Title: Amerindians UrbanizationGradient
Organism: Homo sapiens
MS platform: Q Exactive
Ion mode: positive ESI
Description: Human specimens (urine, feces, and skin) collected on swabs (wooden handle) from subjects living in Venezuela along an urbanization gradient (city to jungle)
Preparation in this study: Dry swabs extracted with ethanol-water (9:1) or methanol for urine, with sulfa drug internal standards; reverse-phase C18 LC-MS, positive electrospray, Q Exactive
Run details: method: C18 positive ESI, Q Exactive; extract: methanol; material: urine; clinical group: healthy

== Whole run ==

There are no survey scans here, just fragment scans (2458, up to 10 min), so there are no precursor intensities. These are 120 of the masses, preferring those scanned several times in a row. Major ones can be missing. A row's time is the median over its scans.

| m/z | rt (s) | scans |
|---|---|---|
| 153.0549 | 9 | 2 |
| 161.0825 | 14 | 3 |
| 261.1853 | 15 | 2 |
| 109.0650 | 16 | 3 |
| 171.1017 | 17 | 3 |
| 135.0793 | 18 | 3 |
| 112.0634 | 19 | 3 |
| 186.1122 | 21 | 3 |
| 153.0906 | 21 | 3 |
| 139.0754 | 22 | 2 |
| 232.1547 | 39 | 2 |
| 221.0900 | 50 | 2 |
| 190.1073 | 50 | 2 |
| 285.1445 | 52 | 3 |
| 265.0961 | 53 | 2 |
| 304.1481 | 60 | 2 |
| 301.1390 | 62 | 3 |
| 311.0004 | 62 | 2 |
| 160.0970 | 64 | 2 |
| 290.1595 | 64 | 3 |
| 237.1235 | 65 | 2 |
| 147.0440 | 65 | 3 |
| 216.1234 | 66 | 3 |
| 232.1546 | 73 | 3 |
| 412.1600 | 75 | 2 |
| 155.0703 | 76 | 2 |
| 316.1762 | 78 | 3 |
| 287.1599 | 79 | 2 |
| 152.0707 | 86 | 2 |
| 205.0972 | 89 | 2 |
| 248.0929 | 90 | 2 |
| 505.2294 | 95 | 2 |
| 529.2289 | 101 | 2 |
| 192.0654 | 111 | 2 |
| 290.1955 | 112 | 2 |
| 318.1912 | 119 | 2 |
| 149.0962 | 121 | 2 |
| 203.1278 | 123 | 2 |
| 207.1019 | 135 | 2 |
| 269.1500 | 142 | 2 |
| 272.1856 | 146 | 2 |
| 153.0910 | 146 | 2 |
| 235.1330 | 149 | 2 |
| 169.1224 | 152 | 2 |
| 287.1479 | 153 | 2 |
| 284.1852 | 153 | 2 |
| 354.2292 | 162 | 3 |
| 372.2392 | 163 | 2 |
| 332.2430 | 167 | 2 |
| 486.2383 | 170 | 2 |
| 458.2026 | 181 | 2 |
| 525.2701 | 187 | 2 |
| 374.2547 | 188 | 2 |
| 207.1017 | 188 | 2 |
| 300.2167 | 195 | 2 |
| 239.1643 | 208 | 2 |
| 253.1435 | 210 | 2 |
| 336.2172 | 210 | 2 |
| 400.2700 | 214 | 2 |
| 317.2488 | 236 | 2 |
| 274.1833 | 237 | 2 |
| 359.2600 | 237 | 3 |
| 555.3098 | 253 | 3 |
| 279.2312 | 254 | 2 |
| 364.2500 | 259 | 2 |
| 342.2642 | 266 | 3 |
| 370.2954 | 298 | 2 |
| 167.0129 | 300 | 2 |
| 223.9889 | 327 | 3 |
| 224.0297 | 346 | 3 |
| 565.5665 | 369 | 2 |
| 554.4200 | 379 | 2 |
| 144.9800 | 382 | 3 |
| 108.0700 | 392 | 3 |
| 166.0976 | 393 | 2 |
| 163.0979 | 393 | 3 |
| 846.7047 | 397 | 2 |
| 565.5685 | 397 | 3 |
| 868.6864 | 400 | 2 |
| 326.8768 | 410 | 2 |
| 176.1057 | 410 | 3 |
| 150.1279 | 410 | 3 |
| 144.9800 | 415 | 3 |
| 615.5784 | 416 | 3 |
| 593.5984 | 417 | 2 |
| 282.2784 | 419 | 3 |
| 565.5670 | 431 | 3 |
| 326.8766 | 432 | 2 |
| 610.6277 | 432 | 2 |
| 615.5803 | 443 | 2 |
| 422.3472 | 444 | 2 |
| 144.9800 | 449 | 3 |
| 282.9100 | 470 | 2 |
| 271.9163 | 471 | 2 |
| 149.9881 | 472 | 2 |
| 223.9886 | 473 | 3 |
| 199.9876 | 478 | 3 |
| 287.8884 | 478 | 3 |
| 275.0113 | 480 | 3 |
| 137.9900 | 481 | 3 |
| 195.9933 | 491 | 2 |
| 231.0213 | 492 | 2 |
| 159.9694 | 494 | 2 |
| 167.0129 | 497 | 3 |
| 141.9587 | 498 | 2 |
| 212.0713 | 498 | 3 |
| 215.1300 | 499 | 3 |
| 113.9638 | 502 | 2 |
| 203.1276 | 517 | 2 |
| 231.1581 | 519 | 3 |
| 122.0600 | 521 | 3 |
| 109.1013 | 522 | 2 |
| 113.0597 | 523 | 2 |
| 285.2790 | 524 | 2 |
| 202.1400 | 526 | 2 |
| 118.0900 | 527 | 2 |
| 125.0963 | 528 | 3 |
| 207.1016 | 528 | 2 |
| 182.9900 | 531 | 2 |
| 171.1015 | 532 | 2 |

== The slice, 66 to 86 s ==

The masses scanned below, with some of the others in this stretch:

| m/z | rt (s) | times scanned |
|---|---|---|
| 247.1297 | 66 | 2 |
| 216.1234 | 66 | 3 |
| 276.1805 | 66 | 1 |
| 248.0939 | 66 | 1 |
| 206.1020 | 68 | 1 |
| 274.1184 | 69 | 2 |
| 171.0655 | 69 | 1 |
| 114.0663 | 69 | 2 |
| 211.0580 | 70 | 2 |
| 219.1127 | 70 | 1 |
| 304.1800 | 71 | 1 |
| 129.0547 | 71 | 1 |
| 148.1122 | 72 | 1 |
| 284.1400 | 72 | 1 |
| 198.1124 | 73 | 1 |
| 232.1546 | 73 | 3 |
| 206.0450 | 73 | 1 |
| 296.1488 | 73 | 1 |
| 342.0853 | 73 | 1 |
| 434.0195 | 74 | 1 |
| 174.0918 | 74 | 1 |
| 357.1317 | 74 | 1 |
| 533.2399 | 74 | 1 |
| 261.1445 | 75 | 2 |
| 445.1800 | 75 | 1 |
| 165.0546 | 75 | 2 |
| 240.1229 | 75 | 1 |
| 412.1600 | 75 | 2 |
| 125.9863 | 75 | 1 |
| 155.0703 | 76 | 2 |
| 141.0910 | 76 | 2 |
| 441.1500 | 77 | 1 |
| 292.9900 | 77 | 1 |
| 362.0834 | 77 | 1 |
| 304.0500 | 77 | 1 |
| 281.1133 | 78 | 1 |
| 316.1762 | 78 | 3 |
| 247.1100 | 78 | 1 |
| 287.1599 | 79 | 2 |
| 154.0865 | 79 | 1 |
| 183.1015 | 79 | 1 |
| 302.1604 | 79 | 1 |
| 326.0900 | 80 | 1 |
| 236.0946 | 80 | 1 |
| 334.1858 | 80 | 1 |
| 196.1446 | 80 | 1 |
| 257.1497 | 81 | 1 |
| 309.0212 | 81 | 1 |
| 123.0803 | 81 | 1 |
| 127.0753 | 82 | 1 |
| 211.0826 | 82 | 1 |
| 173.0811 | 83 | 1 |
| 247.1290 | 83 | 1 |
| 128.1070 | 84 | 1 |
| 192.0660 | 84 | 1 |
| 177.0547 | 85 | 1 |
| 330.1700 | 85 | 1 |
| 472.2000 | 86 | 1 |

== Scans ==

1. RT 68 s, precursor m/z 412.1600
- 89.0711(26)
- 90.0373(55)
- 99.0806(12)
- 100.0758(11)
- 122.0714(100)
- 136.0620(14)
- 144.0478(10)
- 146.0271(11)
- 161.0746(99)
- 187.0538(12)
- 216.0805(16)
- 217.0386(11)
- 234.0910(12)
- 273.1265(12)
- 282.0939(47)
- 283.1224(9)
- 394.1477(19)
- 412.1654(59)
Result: By mass alone: 89.0711 C3H9N2O+. No confident formula. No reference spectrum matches.

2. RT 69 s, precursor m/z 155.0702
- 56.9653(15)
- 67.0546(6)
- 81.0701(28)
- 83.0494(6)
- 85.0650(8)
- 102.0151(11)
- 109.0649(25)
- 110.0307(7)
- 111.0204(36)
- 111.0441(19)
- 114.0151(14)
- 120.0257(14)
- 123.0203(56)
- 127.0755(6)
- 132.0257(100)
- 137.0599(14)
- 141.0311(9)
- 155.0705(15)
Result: Composition C8H11O3+; not identified further. Some main peaks are unassigned, so the spectrum may be mixed.

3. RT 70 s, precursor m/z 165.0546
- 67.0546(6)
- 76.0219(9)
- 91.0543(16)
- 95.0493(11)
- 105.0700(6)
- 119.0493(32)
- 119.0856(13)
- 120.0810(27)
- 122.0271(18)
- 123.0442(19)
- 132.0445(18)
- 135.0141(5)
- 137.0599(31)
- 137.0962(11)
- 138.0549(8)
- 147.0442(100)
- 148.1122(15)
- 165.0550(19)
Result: Neutral losses: H2O to 147.0442, CO to 137.0599, C2H2O to 123.0442, CH2O2 to 119.0493. Ranked ion formulas (unconfirmed): C9H9O3+ 0.93. The first would be C9H8O3 as [M+H]+. Assuming C9H9O3+: peaks explained: 147.0442 C9H7O2+, 137.0599 C8H9O2+, 123.0442 C7H7O2+, 119.0493 C8H7O+, 95.0493 C6H7O+, 91.0543 C7H7+, 67.0546 C5H7+. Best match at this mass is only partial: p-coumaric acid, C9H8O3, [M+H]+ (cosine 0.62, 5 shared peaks).

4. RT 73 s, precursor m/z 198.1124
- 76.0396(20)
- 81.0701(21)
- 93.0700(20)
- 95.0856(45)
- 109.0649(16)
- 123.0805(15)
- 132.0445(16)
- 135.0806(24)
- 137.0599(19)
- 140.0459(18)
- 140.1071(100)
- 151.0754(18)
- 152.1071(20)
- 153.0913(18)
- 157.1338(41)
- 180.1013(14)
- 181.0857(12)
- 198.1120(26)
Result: Composition C10H16NO3+; not identified further. Estimated probability 0.98.
Fragment ions:
  m/z 76.0396 C2H6NO2+
  m/z 81.0701 C6H9+
  m/z 93.0700 C7H9+
  m/z 95.0856 C7H11+
  m/z 109.0649 C7H9O+ (loss of C3H7NO2)
  m/z 123.0805 C8H11O+ (loss of C2H5NO2)
  m/z 132.0445 C8H6NO+
  m/z 135.0806 C9H11O+ (loss of CH5NO2)
  m/z 137.0599 C8H9O2+ (loss of C2H7NO)
  m/z 140.1071 C8H14NO+ (loss of C2H2O2)
  m/z 151.0754 C9H11O2+ (loss of CH5NO)
  m/z 152.1071 C9H14NO+ (loss of CH2O2)
  m/z 153.0913 C9H13O2+ (loss of CH3NO)
  m/z 180.1013 C10H14NO2+ (loss of H2O)
  m/z 181.0857 C10H13O3+ (loss of NH3)
  m/z 198.1120 C10H16NO3+ precursor

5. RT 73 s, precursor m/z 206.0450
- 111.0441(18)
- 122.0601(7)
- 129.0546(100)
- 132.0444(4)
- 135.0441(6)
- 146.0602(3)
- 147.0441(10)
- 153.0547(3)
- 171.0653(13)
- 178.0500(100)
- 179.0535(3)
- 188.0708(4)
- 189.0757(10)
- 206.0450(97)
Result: Ion C10H8NO4+, likely [M+H]+ of C10H7NO4; structure open.

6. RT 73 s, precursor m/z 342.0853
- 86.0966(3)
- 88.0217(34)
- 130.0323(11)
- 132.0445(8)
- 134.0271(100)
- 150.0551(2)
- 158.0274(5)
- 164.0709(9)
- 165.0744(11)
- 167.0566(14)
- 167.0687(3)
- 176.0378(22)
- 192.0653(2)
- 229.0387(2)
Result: Ranked ion formulas (unconfirmed): C11H20NO9S+ 0.26. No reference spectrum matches.

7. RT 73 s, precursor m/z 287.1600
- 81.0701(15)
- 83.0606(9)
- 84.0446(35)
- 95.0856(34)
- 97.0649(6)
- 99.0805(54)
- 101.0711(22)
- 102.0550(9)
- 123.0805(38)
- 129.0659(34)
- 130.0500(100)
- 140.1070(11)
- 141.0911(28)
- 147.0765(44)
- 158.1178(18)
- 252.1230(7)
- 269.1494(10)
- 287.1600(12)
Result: Ion C13H23N2O5+, likely [M+H]+ of C13H22N2O5; structure open. Estimated probability 0.82. Class: Carboxylic acids and derivatives.
Fragment ions:
  m/z 81.0701 C6H9+
  m/z 83.0606 C4H7N2+
  m/z 84.0446 C4H6NO+
  m/z 95.0856 C7H11+
  m/z 97.0649 C6H9O+
  m/z 99.0805 C6H11O+
  m/z 101.0711 C4H9N2O+
  m/z 102.0550 C4H8NO2+
  m/z 123.0805 C8H11O+
  m/z 129.0659 C5H9N2O2+
  m/z 130.0500 C5H8NO3+
  m/z 140.1070 C8H14NO+
  m/z 141.0911 C8H13O2+
  m/z 147.0765 C5H11N2O3+
  m/z 158.1178 C8H16NO2+
  m/z 252.1230 C13H18NO4+ (loss of H2O + NH3)
  m/z 269.1494 C13H21N2O4+ (loss of H2O)
  m/z 287.1600 C13H23N2O5+ precursor

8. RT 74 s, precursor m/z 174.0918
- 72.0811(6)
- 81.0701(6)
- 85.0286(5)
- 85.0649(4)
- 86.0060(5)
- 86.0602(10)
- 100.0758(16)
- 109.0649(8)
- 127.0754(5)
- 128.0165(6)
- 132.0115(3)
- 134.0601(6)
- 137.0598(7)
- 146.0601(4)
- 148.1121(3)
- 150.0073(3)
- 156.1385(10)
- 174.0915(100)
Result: Best ion formula, uncertain: C11H12NO+. A better scan would help confirm this.

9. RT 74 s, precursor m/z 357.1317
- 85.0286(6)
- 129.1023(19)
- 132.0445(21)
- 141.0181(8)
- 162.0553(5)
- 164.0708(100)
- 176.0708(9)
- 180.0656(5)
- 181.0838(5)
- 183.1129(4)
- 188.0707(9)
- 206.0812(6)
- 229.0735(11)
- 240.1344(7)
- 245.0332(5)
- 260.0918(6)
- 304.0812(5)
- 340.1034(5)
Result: Ion C15H21N2O8+, likely [M+NH4]+ of C15H17NO8; structure open. Estimated probability 0.96.
Structure candidates for C15H17NO8 [M+NH4]+, most likely first:
  10% 6-Hydroxy-5-methoxyindole glucuronide, COc1cc2cc[nH]c2cc1OC1OC(C(=O)O)C(O)C(O)C1O
  4% 5-Hydroxy-6-methoxyindole glucuronide, COc1cc2[nH]ccc2cc1OC1OC(C(=O)O)C(O)C(O)C1O
  86% not listed
Fragment ions:
  m/z 85.0286 C4H5O2+
  m/z 129.1023 C6H13N2O+
  m/z 132.0445 C8H6NO+
  m/z 141.0181 C6H5O4+
  m/z 162.0553 C9H8NO2+
  m/z 164.0708 C9H10NO2+
  m/z 176.0708 C10H10NO2+
  m/z 180.0656 C9H10NO3+
  m/z 183.1129 C9H15N2O2+
  m/z 188.0707 C11H10NO2+
  m/z 206.0812 C11H12NO3+
  m/z 229.0735 C13H11NO3+•
  m/z 260.0918 C14H14NO4+
  m/z 304.0812 C15H14NO6+ (loss of 2 H2O + NH3)
  m/z 340.1034 C15H18NO8+ (loss of NH3)

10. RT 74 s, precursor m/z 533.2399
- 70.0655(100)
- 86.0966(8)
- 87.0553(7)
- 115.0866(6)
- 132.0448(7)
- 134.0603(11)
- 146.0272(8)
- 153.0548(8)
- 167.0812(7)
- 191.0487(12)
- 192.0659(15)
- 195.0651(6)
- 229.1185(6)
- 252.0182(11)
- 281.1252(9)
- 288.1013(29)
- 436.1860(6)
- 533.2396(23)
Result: Ion C21H37N6O8S+, likely [M+H]+ of C21H36N6O8S; structure open. Estimated probability 0.95. Class: Polypeptides.
Fragment ions:
  m/z 70.0655 C4H8N+
  m/z 86.0966 C5H12N+
  m/z 87.0553 C3H7N2O+
  m/z 115.0866 C5H11N2O+
  m/z 132.0448 C8H6NO+
  m/z 134.0603 C8H8NO+
  m/z 146.0272 C5H8NO2S+
  m/z 167.0812 C8H11N2O2+
  m/z 192.0659 C10H10NO3+
  m/z 229.1185 C10H17N2O4+
  m/z 281.1252 C12H17N4O4+
  m/z 436.1860 C16H30N5O7S+ (loss of C5H7NO)
  m/z 533.2396 C21H37N6O8S+ precursor

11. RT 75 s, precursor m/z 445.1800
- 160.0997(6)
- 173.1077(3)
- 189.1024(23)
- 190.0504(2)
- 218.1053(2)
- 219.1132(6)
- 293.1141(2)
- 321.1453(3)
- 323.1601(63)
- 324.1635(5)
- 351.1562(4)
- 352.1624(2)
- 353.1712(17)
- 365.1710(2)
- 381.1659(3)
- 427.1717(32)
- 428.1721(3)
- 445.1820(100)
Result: Ranked ion formulas (unconfirmed): C19H29N2O10+ 0.41. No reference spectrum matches.

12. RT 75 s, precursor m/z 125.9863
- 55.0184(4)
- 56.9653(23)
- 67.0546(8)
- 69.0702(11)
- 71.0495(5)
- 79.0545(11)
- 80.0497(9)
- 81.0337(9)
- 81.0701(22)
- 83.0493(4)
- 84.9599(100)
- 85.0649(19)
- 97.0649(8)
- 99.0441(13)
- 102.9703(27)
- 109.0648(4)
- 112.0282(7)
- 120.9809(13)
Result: Probably not a sample metabolite as such: calcium adduct ion, CaC3H4NO2+. Estimated probability 0.65.

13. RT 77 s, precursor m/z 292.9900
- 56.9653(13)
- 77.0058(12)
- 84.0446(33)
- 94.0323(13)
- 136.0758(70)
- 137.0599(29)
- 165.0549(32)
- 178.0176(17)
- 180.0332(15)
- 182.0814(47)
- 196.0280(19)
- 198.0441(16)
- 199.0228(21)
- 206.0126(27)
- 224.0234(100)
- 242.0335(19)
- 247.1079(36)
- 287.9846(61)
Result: Probably not a sample metabolite as such: calcium adduct ion, CaC10H9N2O4S+. Estimated probability 0.55.

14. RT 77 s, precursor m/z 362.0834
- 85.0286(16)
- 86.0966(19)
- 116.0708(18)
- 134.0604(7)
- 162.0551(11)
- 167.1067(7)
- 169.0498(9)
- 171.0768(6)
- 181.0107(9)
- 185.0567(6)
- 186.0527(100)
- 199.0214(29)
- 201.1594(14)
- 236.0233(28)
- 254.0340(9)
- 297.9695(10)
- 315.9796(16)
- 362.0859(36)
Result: Best ion formula, uncertain: C15H17NNaO8+. This ion alone may not settle the call. Estimated probability 0.73.
Fragment ions:
  m/z 85.0286 C4H5O2+
  m/z 86.0966 C5H12N+
  m/z 116.0708 C5H10NO2+
  m/z 134.0604 C8H8NO+
  m/z 162.0551 C9H8NO2+
  m/z 167.1067 C10H15O2+
  m/z 169.0498 C8H9O4+
  m/z 181.0107 C6H6NaO5+
  m/z 185.0567 C10H10NaO2+
  m/z 186.0527 C9H9NNaO2+
  m/z 199.0214 C6H8NaO6+
  m/z 362.0859 C15H17NNaO8+ precursor

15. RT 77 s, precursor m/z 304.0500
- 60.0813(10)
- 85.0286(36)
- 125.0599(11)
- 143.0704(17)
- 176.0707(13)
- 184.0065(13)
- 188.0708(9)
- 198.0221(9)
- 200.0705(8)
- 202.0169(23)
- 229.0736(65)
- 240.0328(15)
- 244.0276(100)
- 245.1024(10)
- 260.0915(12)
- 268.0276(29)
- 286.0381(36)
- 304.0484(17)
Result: Ion C11H14NO7S+, likely [M+H]+ of C11H13NO7S; structure open. Estimated probability 0.73.
Fragment ions:
  m/z 60.0813 C3H10N+
  m/z 85.0286 C4H5O2+
  m/z 125.0599 C7H9O2+
  m/z 143.0704 C7H11O3+
  m/z 176.0707 C10H10NO2+
  m/z 184.0065 C7H6NO3S+
  m/z 198.0221 C8H8NO3S+
  m/z 202.0169 C7H8NO4S+
  m/z 240.0328 C10H10NO4S+ (loss of CH2O2 + H2O)
  m/z 244.0276 C9H10NO5S+ (loss of C2H4O2)
  m/z 268.0276 C11H10NO5S+ (loss of 2 H2O)
  m/z 286.0381 C11H12NO6S+ (loss of H2O)
  m/z 304.0484 C11H14NO7S+ precursor

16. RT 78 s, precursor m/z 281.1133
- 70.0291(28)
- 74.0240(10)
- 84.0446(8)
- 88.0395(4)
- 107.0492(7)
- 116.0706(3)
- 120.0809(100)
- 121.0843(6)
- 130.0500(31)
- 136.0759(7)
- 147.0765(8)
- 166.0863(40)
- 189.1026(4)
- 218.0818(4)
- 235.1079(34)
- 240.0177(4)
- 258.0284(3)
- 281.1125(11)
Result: [M+H]+ of C13H16N2O5; best candidate, uncertain: beta-aspartyl-phenylalanine, NC(CC(=O)NC(Cc1ccccc1)C(=O)O)C(=O)O. Estimated probability 0.59.
Structure candidates for C13H16N2O5 [M+H]+, most likely first:
  59% beta-aspartyl-phenylalanine, NC(CC(=O)NC(Cc1ccccc1)C(=O)O)C(=O)O
  5% Asp-Phe, NC(CC(=O)O)C(=O)NC(Cc1ccccc1)C(=O)O
  36% not listed
Fragment ions:
  m/z 70.0291 C3H4NO+
  m/z 74.0240 C2H4NO2+
  m/z 84.0446 C4H6NO+
  m/z 107.0492 C7H7O+
  m/z 120.0809 C8H10N+
  m/z 130.0500 C5H8NO3+
  m/z 136.0759 C8H10NO+
  m/z 147.0765 C5H11N2O3+
  m/z 166.0863 C9H12NO2+
  m/z 235.1079 C12H15N2O3+ (loss of CH2O2)
  m/z 281.1125 C13H17N2O5+ precursor

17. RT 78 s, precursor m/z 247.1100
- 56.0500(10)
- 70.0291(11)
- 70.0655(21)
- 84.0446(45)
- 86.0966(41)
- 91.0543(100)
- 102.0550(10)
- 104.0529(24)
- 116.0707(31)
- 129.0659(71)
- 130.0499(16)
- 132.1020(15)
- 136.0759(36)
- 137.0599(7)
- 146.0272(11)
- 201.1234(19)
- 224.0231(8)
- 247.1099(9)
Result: By mass alone: 130.0499 C5H8NO3+, 129.0659 C5H9N2O2+, 116.0707 C5H10NO2+, 102.0550 C4H8NO2+, 91.0543 C7H7+, 86.0966 C5H12N+, 84.0446 C4H6NO+, 70.0655 C4H8N+, 70.0291 C3H4NO+, 56.0500 C3H6N+. Often a marker: 91.0543 (benzyl or tropylium), 86.0966 (leucine or isoleucine immonium), 84.0446 (glutamate or glutamine fragment); isomers are possible. Ranked ion formulas (unconfirmed): C10H19N2O3S+ 0.25. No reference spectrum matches.

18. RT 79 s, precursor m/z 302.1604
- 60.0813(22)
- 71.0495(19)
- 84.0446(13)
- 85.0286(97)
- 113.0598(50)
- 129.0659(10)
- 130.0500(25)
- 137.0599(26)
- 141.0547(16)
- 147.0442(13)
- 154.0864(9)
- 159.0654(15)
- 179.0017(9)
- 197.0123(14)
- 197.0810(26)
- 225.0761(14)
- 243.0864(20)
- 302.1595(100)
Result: Lipid: CAR 7:2;O2 (C14H23NO6, [M+H]+).
Fragment ions:
  m/z 60.0813 C3H10N+
  m/z 71.0495 C4H7O+
  m/z 84.0446 C4H6NO+
  m/z 85.0286 C4H5O2+
  m/z 113.0598 C6H9O2+
  m/z 130.0500 C5H8NO3+
  m/z 137.0599 C8H9O2+
  m/z 141.0547 C7H9O3+
  m/z 147.0442 C9H7O2+
  m/z 154.0864 C8H12NO2+
  m/z 159.0654 C7H11O4+
  m/z 197.0810 C10H13O4+
  m/z 225.0761 C11H13O5+
  m/z 243.0864 C11H15O6+ (loss of C3H9N)
  m/z 302.1595 C14H24NO6+ precursor

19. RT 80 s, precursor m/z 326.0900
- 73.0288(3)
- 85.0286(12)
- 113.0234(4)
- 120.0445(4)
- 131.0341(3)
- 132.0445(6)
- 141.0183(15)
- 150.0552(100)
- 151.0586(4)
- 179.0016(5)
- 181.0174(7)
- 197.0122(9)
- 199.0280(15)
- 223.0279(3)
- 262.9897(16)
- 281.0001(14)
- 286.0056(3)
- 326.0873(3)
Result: By mass alone: 85.0286 C4H5O2+. Ranked ion formulas (unconfirmed): C11H20NO8S+ 0.40. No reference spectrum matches.

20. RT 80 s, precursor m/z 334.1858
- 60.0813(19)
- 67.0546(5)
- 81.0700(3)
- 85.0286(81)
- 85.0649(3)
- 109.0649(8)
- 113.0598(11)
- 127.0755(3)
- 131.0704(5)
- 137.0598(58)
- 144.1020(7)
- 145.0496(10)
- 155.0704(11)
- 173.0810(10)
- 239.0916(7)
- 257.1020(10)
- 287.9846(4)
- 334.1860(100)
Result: Tentatively the lipid CAR 8:1;O3 (C15H27NO7, [M+H]+). Estimated probability 0.65.
Fragment ions:
  m/z 60.0813 C3H10N+
  m/z 67.0546 C5H7+
  m/z 85.0286 C4H5O2+
  m/z 109.0649 C7H9O+
  m/z 113.0598 C6H9O2+
  m/z 131.0704 C6H11O3+
  m/z 137.0598 C8H9O2+
  m/z 144.1020 C7H14NO2+
  m/z 145.0496 C6H9O4+
  m/z 155.0704 C8H11O3+
  m/z 173.0810 C8H13O4+
  m/z 239.0916 C12H15O5+
  m/z 257.1020 C12H17O6+
  m/z 334.1860 C15H28NO7+ precursor

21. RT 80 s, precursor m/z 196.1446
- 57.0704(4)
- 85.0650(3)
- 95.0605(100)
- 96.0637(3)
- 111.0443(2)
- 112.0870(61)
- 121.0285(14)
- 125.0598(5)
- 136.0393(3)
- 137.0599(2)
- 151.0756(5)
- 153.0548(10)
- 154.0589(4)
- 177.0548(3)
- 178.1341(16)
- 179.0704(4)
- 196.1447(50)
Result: Ion C10H18N3O+, likely [M+H]+ of C10H17N3O; structure open. A better scan would help confirm this. Estimated probability 0.84.
Fragment ions:
  m/z 57.0704 C4H9+
  m/z 95.0605 C5H7N2+
  m/z 112.0870 C5H10N3+ (loss of C5H8O)
  m/z 178.1341 C10H16N3+ (loss of H2O)
  m/z 196.1447 C10H18N3O+ precursor

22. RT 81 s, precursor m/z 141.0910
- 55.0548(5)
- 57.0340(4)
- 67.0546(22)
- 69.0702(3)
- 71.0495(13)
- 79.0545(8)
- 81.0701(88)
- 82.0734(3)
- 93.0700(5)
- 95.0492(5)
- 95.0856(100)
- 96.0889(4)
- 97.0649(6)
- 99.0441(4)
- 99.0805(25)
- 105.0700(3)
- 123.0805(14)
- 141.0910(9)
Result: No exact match. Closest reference: FA 9:2 ([M+H]+ 155.1067), shifted by -14.0157 (-CH2). So [M+H]+ of C8H12O2. Likely change: one CH2 fewer (demethylated form or lower homolog). Treat the relationship as a lead only.
Fragment ions:
  m/z 55.0548 C4H7+ (loss of C4H6O2)
  m/z 57.0340 C3H5O+ (loss of C5H8O)
  m/z 67.0546 C5H7+ (loss of C3H6O2)
  m/z 69.0702 C5H9+ (loss of C3H4O2)
  m/z 71.0495 C4H7O+ (loss of C4H6O)
  m/z 79.0545 C6H7+ (loss of C2H6O2)
  m/z 81.0701 C6H9+ (loss of C2H4O2)
  m/z 93.0700 C7H9+ (loss of CH4O2)
  m/z 95.0492 C6H7O+ (loss of C2H6O)
  m/z 95.0856 C7H11+ (loss of CH2O2)
  m/z 97.0649 C6H9O+ (loss of C2H4O)
  m/z 99.0441 C5H7O2+ (loss of C3H6)
  m/z 99.0805 C6H11O+ (loss of C2H2O)
  m/z 105.0700 C8H9+ (loss of 2 H2O)
  m/z 123.0805 C8H11O+ (loss of H2O)
  m/z 141.0910 C8H13O2+ precursor

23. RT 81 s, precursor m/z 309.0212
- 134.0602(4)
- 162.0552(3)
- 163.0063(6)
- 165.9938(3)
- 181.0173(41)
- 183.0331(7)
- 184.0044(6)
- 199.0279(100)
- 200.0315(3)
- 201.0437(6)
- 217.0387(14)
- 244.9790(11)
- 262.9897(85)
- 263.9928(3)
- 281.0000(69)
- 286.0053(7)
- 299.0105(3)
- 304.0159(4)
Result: Probably not a sample metabolite as such: calcium adduct ion, CaC11H13N2O4S+. Estimated probability 0.67.

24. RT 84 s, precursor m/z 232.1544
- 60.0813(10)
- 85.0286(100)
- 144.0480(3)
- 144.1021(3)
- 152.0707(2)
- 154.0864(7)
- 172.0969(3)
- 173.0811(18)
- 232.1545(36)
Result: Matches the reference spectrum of CAR 4:0: C11H22NO4, ion [M]+. The spectrum gives chain length, not branching or attachment site. Belongs to acylcarnitine.
Fragment ions:
  m/z 60.0813 C3H10N+
  m/z 85.0286 C4H5O2+
  m/z 144.1021 C7H14NO2+ (loss of C4H8O2)
  m/z 173.0811 C8H13O4+ (loss of C3H9N)
  m/z 232.1545 C11H22NO4+ precursor

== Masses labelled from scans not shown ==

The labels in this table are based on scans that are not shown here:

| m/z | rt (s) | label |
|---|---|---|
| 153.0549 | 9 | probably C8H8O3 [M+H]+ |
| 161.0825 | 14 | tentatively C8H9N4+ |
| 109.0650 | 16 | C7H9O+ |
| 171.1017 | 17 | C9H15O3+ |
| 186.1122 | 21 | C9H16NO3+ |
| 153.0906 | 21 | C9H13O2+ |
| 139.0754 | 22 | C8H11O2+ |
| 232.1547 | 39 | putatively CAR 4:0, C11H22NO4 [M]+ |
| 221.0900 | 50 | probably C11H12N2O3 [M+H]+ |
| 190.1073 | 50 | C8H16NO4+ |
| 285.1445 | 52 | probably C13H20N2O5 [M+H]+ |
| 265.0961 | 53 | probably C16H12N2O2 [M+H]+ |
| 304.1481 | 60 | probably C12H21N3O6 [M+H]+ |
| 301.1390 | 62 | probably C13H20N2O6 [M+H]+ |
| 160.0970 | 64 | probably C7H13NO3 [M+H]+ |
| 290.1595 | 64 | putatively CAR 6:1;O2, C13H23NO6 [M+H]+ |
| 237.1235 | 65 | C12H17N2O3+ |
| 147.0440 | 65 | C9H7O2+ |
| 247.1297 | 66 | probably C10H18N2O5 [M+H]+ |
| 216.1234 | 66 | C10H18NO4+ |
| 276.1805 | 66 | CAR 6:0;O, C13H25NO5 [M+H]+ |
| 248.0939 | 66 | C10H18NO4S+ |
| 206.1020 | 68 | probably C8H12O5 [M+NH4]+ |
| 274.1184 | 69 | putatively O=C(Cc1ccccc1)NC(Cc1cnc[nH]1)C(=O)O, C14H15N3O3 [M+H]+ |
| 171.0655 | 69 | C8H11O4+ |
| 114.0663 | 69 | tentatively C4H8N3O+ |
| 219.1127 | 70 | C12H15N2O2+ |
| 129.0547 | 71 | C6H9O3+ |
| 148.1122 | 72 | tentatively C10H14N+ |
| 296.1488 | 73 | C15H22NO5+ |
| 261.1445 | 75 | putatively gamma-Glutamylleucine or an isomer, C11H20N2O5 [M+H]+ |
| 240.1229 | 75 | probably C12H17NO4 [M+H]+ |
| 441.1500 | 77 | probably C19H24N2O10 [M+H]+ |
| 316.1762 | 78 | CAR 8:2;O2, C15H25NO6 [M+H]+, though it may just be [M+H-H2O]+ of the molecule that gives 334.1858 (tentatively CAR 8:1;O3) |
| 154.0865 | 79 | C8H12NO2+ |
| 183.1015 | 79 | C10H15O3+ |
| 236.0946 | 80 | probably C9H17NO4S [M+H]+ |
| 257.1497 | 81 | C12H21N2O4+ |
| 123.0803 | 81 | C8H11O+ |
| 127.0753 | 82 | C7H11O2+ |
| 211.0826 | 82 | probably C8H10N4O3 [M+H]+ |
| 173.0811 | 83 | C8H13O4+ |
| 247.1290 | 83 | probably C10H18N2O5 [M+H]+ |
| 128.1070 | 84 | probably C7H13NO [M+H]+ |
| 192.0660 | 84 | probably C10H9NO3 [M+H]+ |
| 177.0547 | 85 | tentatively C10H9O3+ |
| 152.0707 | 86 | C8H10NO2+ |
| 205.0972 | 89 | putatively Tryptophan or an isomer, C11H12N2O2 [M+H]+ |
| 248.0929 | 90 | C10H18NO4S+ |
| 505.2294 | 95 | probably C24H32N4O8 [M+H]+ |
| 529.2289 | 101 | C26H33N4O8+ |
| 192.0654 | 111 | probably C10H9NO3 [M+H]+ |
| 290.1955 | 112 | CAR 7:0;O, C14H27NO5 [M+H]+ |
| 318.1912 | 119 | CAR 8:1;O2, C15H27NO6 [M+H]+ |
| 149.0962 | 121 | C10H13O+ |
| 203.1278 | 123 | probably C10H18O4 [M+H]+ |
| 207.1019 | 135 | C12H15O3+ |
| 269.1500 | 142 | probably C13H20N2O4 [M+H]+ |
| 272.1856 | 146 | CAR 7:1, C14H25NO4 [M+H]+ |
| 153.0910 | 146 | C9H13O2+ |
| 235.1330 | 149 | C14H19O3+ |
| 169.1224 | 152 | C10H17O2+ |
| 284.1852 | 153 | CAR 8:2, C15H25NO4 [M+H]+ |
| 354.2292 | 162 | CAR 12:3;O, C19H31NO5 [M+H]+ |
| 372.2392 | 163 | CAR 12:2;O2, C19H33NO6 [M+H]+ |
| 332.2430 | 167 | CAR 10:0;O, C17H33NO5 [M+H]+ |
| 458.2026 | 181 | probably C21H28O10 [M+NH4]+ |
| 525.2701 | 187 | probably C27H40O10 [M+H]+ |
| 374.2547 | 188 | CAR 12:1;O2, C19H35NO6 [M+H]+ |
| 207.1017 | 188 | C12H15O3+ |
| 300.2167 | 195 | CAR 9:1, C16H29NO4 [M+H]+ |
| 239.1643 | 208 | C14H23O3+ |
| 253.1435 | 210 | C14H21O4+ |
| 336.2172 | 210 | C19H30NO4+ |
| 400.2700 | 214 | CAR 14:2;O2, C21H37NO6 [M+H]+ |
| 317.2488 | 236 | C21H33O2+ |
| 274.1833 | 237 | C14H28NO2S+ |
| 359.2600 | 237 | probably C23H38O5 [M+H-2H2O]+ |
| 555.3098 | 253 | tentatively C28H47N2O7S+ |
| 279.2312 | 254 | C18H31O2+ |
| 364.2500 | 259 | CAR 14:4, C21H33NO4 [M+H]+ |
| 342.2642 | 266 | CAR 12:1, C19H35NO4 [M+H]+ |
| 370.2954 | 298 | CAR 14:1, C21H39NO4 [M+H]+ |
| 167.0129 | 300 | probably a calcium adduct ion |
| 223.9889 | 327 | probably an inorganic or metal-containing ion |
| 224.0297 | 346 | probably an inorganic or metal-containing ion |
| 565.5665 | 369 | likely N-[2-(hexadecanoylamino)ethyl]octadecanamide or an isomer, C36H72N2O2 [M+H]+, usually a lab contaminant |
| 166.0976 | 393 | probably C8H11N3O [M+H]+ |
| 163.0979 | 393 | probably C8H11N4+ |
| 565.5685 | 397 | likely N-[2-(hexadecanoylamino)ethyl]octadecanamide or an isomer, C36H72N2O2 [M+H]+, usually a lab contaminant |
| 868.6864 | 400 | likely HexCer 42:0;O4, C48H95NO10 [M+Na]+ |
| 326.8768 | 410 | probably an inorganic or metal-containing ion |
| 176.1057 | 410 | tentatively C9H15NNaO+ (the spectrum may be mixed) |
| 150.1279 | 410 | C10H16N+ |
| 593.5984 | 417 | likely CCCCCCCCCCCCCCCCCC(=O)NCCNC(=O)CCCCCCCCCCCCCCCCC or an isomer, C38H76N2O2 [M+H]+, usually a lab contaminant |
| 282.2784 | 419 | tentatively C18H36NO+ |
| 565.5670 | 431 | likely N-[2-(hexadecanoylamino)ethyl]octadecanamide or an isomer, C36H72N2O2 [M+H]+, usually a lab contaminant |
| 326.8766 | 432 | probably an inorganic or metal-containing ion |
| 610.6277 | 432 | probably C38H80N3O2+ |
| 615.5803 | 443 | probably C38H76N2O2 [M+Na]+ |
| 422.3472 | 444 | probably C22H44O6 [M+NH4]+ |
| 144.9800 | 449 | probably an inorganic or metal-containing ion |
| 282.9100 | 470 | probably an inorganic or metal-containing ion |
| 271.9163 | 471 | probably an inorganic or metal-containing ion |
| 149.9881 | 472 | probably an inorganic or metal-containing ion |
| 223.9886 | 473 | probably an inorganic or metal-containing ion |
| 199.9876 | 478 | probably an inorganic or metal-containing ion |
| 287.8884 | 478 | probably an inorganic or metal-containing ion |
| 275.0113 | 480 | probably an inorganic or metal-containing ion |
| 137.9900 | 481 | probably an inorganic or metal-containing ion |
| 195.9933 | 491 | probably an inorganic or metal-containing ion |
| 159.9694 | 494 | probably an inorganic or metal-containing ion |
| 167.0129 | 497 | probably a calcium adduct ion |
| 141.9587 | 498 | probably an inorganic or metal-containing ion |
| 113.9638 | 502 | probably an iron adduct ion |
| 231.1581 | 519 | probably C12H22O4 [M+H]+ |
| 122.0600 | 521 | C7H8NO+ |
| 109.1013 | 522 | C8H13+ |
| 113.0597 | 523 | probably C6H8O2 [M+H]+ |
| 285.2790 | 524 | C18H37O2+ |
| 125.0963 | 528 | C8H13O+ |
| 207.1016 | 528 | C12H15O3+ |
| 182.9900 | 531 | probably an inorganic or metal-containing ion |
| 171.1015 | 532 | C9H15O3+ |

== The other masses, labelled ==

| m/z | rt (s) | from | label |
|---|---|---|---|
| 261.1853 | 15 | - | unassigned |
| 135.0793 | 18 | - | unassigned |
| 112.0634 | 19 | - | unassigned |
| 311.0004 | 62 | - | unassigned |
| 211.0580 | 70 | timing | probably [M+Na]+ of the molecule that gives 206.1020 (C8H12O5) |
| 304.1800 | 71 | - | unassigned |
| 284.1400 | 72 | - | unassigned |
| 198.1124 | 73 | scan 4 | C10H16NO3+ |
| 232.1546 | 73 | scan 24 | putatively CAR 4:0, C11H22NO4 [M]+ |
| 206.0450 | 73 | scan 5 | probably C10H7NO4 [M+H]+ |
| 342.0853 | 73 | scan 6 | unassigned |
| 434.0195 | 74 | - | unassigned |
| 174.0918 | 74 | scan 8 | tentatively C11H12NO+ |
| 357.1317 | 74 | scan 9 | probably C15H17NO8 [M+NH4]+ |
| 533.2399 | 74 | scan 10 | probably C21H36N6O8S [M+H]+ |
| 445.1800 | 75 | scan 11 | unassigned |
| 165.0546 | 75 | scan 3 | unassigned |
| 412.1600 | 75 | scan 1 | unassigned |
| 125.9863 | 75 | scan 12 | probably a calcium adduct ion |
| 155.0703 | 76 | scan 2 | probably C8H11O3+ (the spectrum may be mixed) |
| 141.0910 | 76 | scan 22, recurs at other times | probably C8H12O2 [M+H]+ (perhaps background, or a peak's tail) |
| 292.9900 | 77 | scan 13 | probably a calcium adduct ion |
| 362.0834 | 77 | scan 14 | tentatively C15H17NNaO8+ |
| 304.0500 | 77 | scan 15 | probably C11H13NO7S [M+H]+ |
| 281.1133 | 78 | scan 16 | tentatively beta-aspartyl-phenylalanine, C13H16N2O5 [M+H]+ |
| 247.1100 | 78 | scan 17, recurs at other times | unassigned (perhaps background, or a peak's tail) |
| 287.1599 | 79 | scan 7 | probably C13H22N2O5 [M+H]+ |
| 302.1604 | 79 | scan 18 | CAR 7:2;O2, C14H23NO6 [M+H]+ |
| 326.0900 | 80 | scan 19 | unassigned |
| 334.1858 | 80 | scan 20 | tentatively CAR 8:1;O3, C15H27NO7 [M+H]+ |
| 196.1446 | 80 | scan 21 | probably C10H17N3O [M+H]+ |
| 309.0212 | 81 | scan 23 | probably a calcium adduct ion |
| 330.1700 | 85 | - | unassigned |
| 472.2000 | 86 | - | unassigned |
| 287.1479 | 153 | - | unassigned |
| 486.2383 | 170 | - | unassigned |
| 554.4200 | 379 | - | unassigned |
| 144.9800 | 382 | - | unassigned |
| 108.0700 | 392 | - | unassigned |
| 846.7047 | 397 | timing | probably [M+H]+ of the molecule that gives 868.6864 (likely HexCer 42:0;O4) |
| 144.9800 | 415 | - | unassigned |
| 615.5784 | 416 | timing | probably [M+Na]+ of the molecule that gives 593.5984 (C38H76N2O2), usually a lab contaminant |
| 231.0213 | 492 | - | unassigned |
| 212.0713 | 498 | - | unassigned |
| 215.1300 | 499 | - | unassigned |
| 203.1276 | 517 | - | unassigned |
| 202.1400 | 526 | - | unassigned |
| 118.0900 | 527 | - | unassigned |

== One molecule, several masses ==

- At 68 s, 2 masses probably come from one molecule, C8H12O5: 206.1020 [M+NH4]+ and 211.0580 [M+Na]+.
- At 400 s, 2 masses probably come from one molecule, likely HexCer 42:0;O4 (C48H95NO10): 868.6864 [M+Na]+ and 846.7047 [M+H]+.
- At 417 s, 2 masses probably come from one molecule, likely CCCCCCCCCCCCCCCCCC(=O)NCCNC(=O)CCCCCCCCCCCCCCCCC or an isomer (C38H76N2O2), usually a lab contaminant: 593.5984 [M+H]+ and 615.5784 [M+Na]+.